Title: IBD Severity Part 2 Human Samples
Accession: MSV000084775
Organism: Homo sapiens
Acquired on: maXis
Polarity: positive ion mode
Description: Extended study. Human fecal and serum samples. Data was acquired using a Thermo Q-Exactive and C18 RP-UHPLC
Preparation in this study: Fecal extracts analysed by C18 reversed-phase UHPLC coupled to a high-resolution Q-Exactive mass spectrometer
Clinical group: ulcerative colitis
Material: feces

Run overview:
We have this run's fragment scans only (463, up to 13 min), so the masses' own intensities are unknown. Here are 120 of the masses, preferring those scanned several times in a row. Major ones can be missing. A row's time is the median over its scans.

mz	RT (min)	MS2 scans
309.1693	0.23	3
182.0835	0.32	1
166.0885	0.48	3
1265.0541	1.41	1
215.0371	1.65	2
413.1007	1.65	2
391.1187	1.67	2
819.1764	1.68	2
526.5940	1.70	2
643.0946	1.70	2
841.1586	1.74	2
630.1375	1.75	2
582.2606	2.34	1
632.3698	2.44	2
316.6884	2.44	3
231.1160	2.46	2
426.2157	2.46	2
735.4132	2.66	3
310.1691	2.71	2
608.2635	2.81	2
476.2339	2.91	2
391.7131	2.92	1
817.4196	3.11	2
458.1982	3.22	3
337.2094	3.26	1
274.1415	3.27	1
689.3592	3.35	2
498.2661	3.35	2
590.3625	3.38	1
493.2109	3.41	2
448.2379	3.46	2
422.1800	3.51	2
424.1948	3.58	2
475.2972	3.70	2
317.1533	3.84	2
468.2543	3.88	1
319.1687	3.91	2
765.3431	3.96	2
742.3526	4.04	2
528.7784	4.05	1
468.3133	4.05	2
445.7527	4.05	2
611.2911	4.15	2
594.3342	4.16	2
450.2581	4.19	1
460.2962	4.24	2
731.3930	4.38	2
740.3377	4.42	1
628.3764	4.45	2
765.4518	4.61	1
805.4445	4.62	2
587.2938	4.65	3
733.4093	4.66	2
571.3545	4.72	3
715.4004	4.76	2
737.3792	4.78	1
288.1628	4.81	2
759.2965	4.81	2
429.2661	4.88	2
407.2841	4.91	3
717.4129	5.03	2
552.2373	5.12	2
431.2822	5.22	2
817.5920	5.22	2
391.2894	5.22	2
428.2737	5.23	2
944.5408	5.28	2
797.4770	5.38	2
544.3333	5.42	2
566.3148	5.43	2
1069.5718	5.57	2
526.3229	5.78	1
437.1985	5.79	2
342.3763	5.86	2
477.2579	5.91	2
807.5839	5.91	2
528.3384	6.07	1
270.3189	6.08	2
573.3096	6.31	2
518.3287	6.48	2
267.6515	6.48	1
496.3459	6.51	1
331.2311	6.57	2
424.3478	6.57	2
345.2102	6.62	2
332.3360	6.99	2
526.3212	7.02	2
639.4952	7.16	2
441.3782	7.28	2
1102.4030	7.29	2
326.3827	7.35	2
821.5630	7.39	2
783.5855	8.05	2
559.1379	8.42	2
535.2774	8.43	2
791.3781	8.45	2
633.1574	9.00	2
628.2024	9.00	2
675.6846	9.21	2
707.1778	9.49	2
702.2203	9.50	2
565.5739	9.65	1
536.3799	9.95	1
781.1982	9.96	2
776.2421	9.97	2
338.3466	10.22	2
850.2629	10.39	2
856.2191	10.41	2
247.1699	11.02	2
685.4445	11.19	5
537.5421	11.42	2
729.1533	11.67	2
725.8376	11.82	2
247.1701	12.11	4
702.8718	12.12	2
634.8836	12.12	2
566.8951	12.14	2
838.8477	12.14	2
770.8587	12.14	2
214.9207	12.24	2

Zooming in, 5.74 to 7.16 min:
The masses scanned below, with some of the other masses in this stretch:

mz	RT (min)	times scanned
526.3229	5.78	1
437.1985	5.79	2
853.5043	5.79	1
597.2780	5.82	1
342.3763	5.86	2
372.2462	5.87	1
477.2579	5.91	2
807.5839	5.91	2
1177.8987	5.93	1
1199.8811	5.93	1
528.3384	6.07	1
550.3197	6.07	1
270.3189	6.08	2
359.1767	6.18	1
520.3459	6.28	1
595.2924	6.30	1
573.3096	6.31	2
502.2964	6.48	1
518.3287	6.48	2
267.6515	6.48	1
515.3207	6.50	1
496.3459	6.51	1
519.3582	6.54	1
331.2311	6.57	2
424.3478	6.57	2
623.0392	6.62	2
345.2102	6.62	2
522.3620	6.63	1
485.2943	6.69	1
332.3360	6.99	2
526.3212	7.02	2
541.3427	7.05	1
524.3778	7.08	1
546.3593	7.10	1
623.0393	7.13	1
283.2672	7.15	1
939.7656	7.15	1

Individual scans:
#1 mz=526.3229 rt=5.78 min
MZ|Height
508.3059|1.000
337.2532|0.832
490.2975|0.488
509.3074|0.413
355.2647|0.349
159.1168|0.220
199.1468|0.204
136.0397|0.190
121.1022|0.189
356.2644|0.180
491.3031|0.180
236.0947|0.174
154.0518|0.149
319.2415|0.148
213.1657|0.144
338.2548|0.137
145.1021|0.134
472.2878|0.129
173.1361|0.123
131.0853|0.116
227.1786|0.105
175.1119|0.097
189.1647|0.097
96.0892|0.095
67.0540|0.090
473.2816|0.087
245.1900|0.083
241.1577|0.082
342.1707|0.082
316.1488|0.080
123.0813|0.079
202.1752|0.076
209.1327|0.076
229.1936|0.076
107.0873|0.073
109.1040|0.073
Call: Best ion formula, uncertain: C31H44NO6+.
Candidates for C31H43NO6 [M+H]+, with the chance of each: CC(CCC(=O)Nc1ccc(O)c(C(=O)O)c1)C1CCC2C3C(O)CC4CC(=O)CCC4(C)C3CCC12C (in silico) (0.17) | none of these (0.83)
Peaks: 67.0540: C5H7+ | 121.1022: C9H13+ | 123.0813: C8H11O+ | 131.0853: C10H11+ | 136.0397: C7H6NO2+ | 145.1021: C11H13+ | 159.1168: C12H15+ | 175.1119: C12H15O+ | 189.1647: C14H21+ | 199.1468: C15H19+ | 209.1327: C16H17+ | 227.1786: C17H23+ | 229.1936: C17H25+ | 241.1577: C17H21O+ | 245.1900: C17H25O+ | 319.2415: C24H31+ | 342.1707: C20H24NO4+ (loss of C11H20O2) | 355.2647: C24H35O2+ (loss of C7H9NO4) | 473.2816: C28H41O6+ (loss of C3H3N) | 490.2975: C31H40NO4+ (loss of 2 H2O) | 508.3059: C31H42NO5+ (loss of H2O)

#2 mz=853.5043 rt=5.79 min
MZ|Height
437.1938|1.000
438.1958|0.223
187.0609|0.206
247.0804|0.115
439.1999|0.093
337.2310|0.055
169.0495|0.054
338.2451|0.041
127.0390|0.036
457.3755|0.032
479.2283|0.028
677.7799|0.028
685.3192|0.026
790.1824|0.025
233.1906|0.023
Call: Likely formula C45H72O15 ([M+H]+, ion C45H73O15+).
Peaks: 169.0495: C8H9O4+ | 187.0609: C8H11O5+ | 247.0804: C10H15O7+ | 437.1938: C26H29O6+

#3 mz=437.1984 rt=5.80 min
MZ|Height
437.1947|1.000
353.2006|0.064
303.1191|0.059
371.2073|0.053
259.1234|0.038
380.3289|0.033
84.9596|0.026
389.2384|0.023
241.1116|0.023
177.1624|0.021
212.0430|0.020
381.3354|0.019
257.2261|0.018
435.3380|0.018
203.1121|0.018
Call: Best ion formula, uncertain: C24H30NaO6+. A better scan would help confirm this.

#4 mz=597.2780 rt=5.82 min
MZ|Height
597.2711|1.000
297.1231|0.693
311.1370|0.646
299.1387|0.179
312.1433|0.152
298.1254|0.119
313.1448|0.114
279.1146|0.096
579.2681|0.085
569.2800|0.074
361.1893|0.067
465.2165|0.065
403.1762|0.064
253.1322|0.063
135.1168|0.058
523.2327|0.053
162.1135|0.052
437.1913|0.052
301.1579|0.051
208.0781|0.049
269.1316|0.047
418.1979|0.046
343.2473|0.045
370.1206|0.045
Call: Likely formula C34H36N4O6 ([M+H]+, ion C34H37N4O6+). Likely class: Tetrapyrroles and derivatives.
Candidates for C34H36N4O6 [M+H]+, with the chance of each: C=CC1=C(C)C(C=c2[nH]c(=Cc3[nH]c(C=C4NC(=O)C(C)=C4C=C)c(C)c3CCC(=O)O)c(CCC(=O)OC)c2C)=NC1=O (in silico) (0.05) | C=CC1=C(C)C(C=c2[nH]c(=Cc3[nH]c(C=C4NC(=O)C(C)=C4C=C)c(C)c3CCC(=O)OC)c(CCC(=O)O)c2C)=NC1=O (in silico) (0.05) | none of these (0.90)
Peaks: 135.1168: C10H15+ | 253.1322: C16H17N2O+ | 269.1316: C21H17+ | 301.1579: C22H21O+ | 370.1206: C22H16N3O3+ | 465.2165: C30H29N2O3+ (loss of C4H8N2O3) | 523.2327: C31H31N4O4+ (loss of C3H6O2) | 597.2711: C34H37N4O6+ (precursor)

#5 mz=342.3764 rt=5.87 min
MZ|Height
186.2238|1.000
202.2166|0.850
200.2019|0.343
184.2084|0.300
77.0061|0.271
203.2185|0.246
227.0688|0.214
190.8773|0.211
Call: Likely formula C22H48NO ([M]+, ion C22H48NO+).

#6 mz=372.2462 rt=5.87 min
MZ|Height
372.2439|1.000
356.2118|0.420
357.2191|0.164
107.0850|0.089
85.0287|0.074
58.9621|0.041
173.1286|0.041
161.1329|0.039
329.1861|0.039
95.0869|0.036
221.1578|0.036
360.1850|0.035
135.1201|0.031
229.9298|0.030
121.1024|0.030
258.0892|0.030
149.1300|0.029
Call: Tentatively Gentian violet cation, CN(C)c1ccc(C(=C2C=CC(=[N+](C)C)C=C2)c2ccc(N(C)C)cc2)cc1 or a related isomer (C25H30N3, [M]+).
Candidates, with the chance of each: Gentian violet cation, CN(C)c1ccc(C(=C2C=CC(=[N+](C)C)C=C2)c2ccc(N(C)C)cc2)cc1 as [M]+ (0.45) | C=C1C2=CCCC=C2N(C)C2=C1C(=C)N(c1ccc(C)cc1)C(CC(C)C)=N2 as [M+H]+ (0.06) | none of these (0.49)
Peaks: 95.0869: C7H11+ | 107.0850: C8H11+ | 121.1024: C9H13+ | 149.1300: C11H17+ | 161.1329: C12H17+ | 356.2118: C24H26N3+ (loss of CH4) | 372.2439: C25H30N3+ (precursor)

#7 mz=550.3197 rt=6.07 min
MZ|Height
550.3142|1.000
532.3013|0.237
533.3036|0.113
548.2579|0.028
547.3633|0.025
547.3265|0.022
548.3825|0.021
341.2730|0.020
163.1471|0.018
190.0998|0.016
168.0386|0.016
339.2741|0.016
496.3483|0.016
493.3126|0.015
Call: Likely formula C31H45NO6 ([M+Na]+, ion C31H45NNaO6+). A better scan would help confirm this.
Candidates for C31H45NO6 [M+Na]+, with the chance of each: CC(CCC(=O)Nc1ccc(O)c(C(=O)O)c1)C1CCC2C3CCC4CC(O)CCC4(C)C3CC(O)C12C (in silico) (0.12) | CC(CCC(=O)Nc1ccc(O)c(C(=O)O)c1)C1CCC2C3C(O)CC4CC(O)CCC4(C)C3CCC12C (0.04) | none of these (0.84)
Peaks: 163.1471: C12H19+ | 532.3013: C31H43NNaO5+ (loss of H2O) | 550.3142: C31H45NNaO6+ (precursor)

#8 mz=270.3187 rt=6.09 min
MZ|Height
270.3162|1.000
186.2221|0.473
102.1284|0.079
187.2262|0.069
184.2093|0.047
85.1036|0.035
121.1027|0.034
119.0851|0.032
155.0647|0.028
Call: Best ion formula, uncertain: C18H40N+. A better scan would help confirm this.
Peaks: 102.1284: C6H16N+ (loss of C12H24) | 186.2221: C12H28N+ (loss of C6H12) | 270.3162: C18H40N+ (precursor)

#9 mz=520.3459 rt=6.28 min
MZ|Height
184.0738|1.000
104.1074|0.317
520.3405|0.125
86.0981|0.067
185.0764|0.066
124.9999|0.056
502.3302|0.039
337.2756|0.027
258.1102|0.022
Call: Likely formula C26H50NO7P ([M+H]+, ion C26H51NO7P+).
Peaks: 104.1074: C5H14NO+ | 124.9999: C2H6O4P+ | 520.3405: C26H51NO7P+ (precursor)

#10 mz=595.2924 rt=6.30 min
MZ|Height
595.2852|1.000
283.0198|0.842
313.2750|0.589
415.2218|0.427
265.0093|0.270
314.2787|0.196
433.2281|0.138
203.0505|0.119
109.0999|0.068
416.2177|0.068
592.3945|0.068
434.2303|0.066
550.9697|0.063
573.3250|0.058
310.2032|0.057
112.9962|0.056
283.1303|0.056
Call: Probably LPI 16:0, C25H49O12P, as [M+Na]+.
Peaks: 203.0505: C6H12NaO6+ | 313.2750: C19H37O3+ | 415.2218: C19H37NaO6P+ (loss of C6H12O6) | 433.2281: C19H39NaO7P+ (loss of C6H10O5) | 595.2852: C25H49NaO12P+ (precursor)

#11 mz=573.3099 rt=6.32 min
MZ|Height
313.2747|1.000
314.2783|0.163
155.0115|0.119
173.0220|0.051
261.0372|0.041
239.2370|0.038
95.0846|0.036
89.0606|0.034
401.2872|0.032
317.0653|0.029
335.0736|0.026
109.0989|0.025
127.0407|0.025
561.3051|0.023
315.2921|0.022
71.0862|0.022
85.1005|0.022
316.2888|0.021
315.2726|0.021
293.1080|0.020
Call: Comes out with scan 10, and the two masses fit one molecule, C25H49O12P, as [M+Na]+ there and [M+H]+ here. Probably LPI 16:0, C25H49O12P, as [M+H]+.
Peaks: 313.2747: C19H37O3+

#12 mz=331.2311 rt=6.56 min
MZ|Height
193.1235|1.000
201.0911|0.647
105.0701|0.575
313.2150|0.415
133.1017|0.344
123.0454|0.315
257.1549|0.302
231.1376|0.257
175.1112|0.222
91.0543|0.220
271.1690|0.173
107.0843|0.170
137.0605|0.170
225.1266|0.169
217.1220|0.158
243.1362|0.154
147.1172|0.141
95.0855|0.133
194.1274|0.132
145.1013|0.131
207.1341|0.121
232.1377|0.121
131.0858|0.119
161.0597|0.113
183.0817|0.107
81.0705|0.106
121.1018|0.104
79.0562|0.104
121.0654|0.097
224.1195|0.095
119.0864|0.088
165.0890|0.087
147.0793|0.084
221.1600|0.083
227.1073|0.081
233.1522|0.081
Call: Tentatively 11-Hydroxy-THC, CCCCCc1cc(O)c2c(c1)OC(C)(C)C1CCC(CO)=CC21 or a related isomer (C21H30O3, [M+H]+).
Candidates for C21H30O3 [M+H]+, with the chance of each: 11-Hydroxy-THC, CCCCCc1cc(O)c2c(c1)OC(C)(C)C1CCC(CO)=CC21 (0.35) | 7-Hydroxycannabidiol, C=C(C)C1CCC(CO)=CC1c1c(O)cc(CCCCC)cc1O (0.18) | 8-Hydroxy-delta-9-THC, CCCCCc1cc(O)c2c(c1)OC(C)(C)C1CC(O)C(C)=CC21 (0.11) | 6beta-hydroxycannabidiol, C=C(C)C1CC(O)C(C)=CC1c1c(O)cc(CCCCC)cc1O (0.09) | CCCCCc1cc(O)c2c(c1)OC(C)(C)C1CC=C(C)C(O)C21 (0.04) | none of these (0.23)
Peaks: 81.0705: C6H9+ | 91.0543: C7H7+ | 95.0855: C7H11+ | 105.0701: C8H9+ | 107.0843: C8H11+ | 119.0864: C9H11+ | 121.0654: C8H9O+ | 121.1018: C9H13+ | 131.0858: C10H11+ | 133.1017: C10H13+ (loss of C11H18O3) | 137.0605: C8H9O2+ (loss of C13H22O) | 145.1013: C11H13+ (loss of C10H18O3) | 147.0793: C10H11O+ (loss of C11H20O2) | 147.1172: C11H15+ (loss of C10H16O3) | 161.0597: C10H9O2+ (loss of C11H22O) | 165.0890: C10H13O2+ (loss of C11H18O) | 175.1112: C12H15O+ (loss of C9H16O2) | 193.1235: C12H17O2+ (loss of C9H14O) | 201.0911: C13H13O2+ (loss of C8H18O) | 217.1220: C14H17O2+ (loss of C7H14O) | 231.1376: C15H19O2+ (loss of C6H12O) | 233.1522: C15H21O2+ (loss of C6H10O) | 243.1362: C16H19O2+ (loss of C5H12O) | 257.1549: C17H21O2+ (loss of C4H10O) | 271.1690: C18H23O2+ (loss of C3H8O) | 313.2150: C21H29O2+ (loss of H2O)

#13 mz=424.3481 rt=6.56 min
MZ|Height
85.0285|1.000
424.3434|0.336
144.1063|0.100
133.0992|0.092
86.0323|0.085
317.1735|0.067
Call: Best ion formula, uncertain: C25H46NO4+. A better scan would help confirm this.
Peaks: 85.0285: C4H5O2+ | 133.0992: C10H13+ | 424.3434: C25H46NO4+ (precursor)

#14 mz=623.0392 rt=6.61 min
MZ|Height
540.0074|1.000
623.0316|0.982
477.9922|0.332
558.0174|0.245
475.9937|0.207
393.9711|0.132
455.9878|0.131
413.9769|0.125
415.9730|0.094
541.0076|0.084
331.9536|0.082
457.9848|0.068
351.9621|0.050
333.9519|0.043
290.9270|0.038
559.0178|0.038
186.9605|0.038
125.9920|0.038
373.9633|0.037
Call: Likely inorganic or metal-containing ion. A better scan would help confirm this.

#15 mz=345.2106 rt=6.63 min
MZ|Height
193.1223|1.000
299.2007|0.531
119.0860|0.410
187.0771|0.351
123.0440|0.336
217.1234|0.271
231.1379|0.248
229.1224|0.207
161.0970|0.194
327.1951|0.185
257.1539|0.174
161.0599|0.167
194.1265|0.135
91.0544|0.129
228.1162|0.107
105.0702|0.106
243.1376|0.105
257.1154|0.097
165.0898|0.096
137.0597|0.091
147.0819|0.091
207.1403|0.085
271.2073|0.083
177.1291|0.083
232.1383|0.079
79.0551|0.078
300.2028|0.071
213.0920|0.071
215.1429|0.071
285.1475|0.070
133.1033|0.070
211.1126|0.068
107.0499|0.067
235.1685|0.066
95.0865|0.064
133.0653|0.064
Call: Tentatively 11-Nor-9-carboxy-.DELTA.9-THC, CCCCCc1cc(O)c2c(c1)OC(C)(C)C1CCC(C(=O)O)=CC21 (C21H28O4, [M+H]+).
Candidates for C21H28O4 [M+H]+, with the chance of each: 11-Nor-9-carboxy-.DELTA.9-THC, CCCCCc1cc(O)c2c(c1)OC(C)(C)C1CCC(C(=O)O)=CC21 (0.56) | C=C(C)C1CCC(C(=O)O)=CC1c1c(O)cc(CCCCC)cc1O (0.14) | none of these (0.30)
Peaks: 79.0551: C6H7+ | 91.0544: C7H7+ | 95.0865: C7H11+ | 105.0702: C8H9+ | 107.0499: C7H7O+ | 119.0860: C9H11+ | 123.0440: C7H7O2+ | 133.0653: C9H9O+ | 137.0597: C8H9O2+ | 161.0599: C10H9O2+ (loss of C11H20O2) | 161.0970: C11H13O+ (loss of C10H16O3) | 165.0898: C10H13O2+ (loss of C11H16O2) | 193.1223: C12H17O2+ (loss of C9H12O2) | 211.1126: C15H15O+ (loss of C6H14O3) | 213.0920: C14H13O2+ (loss of C7H16O2) | 215.1429: C15H19O+ (loss of C6H10O3) | 217.1234: C14H17O2+ (loss of C7H12O2) | 229.1224: C15H17O2+ (loss of C6H12O2) | 231.1379: C15H19O2+ (loss of C6H10O2) | 235.1685: C15H23O2+ (loss of C6H6O2) | 243.1376: C16H19O2+ (loss of C5H10O2) | 257.1154: C16H17O3+ (loss of C5H12O) | 257.1539: C17H21O2+ (loss of C4H8O2) | 271.2073: C19H27O+ (loss of C2H2O3) | 285.1475: C18H21O3+ (loss of C3H8O) | 299.2007: C20H27O2+ (loss of CH2O2) | 327.1951: C21H27O3+ (loss of H2O)

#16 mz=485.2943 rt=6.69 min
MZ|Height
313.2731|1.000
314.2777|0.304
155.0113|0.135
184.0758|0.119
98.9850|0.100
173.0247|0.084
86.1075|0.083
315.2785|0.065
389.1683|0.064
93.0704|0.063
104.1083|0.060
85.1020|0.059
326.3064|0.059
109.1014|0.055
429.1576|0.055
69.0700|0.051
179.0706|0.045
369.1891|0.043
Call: A weak lead: LPG 16:0, C22H45O9P, [M+H]+. A better scan would help confirm this.
Peaks: 69.0700: C5H9+ | 85.1020: C6H13+ | 93.0704: C7H9+ | 98.9850: H4O4P+ | 109.1014: C8H13+ | 179.0706: C10H11O3+ | 313.2731: C19H37O3+ (loss of C3H9O6P)

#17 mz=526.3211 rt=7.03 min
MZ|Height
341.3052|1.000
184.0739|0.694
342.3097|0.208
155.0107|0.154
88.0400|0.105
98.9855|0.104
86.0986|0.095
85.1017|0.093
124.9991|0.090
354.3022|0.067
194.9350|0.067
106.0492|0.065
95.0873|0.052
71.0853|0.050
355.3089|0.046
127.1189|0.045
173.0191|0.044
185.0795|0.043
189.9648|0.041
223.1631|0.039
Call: Probably LPS 18:0, C24H48NO9P, as [M+H]+.
Peaks: 71.0853: C5H11+ | 85.1017: C6H13+ | 88.0400: C3H6NO2+ | 106.0492: C3H8NO3+ | 124.9991: C2H6O4P+ | 173.0191: C3H10O6P+ | 341.3052: C21H41O3+ (loss of C3H8NO6P)

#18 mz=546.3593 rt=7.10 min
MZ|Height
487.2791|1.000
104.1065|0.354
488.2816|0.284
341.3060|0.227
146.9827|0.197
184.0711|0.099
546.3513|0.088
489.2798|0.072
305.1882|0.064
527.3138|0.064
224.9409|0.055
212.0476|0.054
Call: Probably LPC 18:0, C26H54NO7P, as [M+Na]+. This ion alone may not settle the call.
Peaks: 104.1065: C5H14NO+ | 305.1882: C15H30O4P+ | 487.2791: C23H45NaO7P+ (loss of C3H9N) | 546.3513: C26H54NNaO7P+ (precursor)

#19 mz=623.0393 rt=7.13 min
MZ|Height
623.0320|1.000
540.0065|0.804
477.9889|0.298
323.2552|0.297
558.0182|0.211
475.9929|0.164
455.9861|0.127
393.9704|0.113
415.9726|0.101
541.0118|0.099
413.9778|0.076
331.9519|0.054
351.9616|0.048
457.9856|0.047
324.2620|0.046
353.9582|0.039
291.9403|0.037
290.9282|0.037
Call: Likely inorganic or metal-containing ion. A better scan would help confirm this.

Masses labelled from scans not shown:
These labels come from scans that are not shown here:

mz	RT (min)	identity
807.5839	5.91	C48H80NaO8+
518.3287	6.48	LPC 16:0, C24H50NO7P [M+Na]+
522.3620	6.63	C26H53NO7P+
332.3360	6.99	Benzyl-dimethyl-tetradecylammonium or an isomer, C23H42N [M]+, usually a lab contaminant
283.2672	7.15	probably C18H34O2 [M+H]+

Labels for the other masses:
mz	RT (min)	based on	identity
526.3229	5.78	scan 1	tentatively C31H44NO6+
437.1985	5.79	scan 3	tentatively C24H30NaO6+
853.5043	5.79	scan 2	probably C45H72O15 [M+H]+
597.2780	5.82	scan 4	probably C34H36N4O6 [M+H]+
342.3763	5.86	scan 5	probably C22H48NO [M]+
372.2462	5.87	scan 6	tentatively Gentian violet cation or an isomer, C25H30N3 [M]+, usually a lab contaminant
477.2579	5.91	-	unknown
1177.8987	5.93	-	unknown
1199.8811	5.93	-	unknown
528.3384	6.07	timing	probably [M+H]+ of the molecule that gives 550.3197 (C31H45NO6)
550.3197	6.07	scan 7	probably C31H45NO6 [M+Na]+
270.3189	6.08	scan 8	tentatively C18H40N+
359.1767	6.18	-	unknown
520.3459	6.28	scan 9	probably C26H50NO7P [M+H]+
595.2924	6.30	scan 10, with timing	probably [M+Na]+ of the molecule that gives 573.3096 (likely LPI 16:0)
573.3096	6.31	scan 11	likely LPI 16:0, C25H49O12P [M+H]+
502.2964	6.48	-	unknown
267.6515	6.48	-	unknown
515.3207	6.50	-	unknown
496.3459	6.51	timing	probably [M+H]+ of the molecule that gives 518.3287 (LPC 16:0)
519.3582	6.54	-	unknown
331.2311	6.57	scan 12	tentatively 11-Hydroxy-THC or an isomer, C21H30O3 [M+H]+
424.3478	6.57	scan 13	tentatively C25H46NO4+
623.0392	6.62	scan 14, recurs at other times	probably an inorganic or metal-containing ion (perhaps background, or a peak's tail)
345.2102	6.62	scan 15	tentatively 11-Nor-9-carboxy-.DELTA.9-THC, C21H28O4 [M+H]+
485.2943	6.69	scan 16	tentatively LPG 16:0, C22H45O9P [M+H]+
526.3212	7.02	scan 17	likely LPS 18:0, C24H48NO9P [M+H]+
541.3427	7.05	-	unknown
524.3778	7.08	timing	probably [M+H]+ of the molecule that gives 546.3593 (likely LPC 18:0)
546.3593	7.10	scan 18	likely LPC 18:0, C26H54NO7P [M+Na]+
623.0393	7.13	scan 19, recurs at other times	probably an inorganic or metal-containing ion (perhaps background, or a peak's tail)
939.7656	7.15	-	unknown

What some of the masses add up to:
- At 6.07 min, 2 masses probably come from one molecule, C31H45NO6: 550.3197 [M+Na]+ and 528.3384 [M+H]+.
- At 6.31 min, 2 masses probably come from one molecule, likely LPI 16:0 (C25H49O12P): 573.3096 [M+H]+ and 595.2924 [M+Na]+.
- At 6.48 min, 2 masses probably come from one molecule, LPC 16:0 (C24H50NO7P): 518.3287 [M+Na]+ and 496.3459 [M+H]+.
- At 7.10 min, 2 masses probably come from one molecule, likely LPC 18:0 (C26H54NO7P): 546.3593 [M+Na]+ and 524.3778 [M+H]+.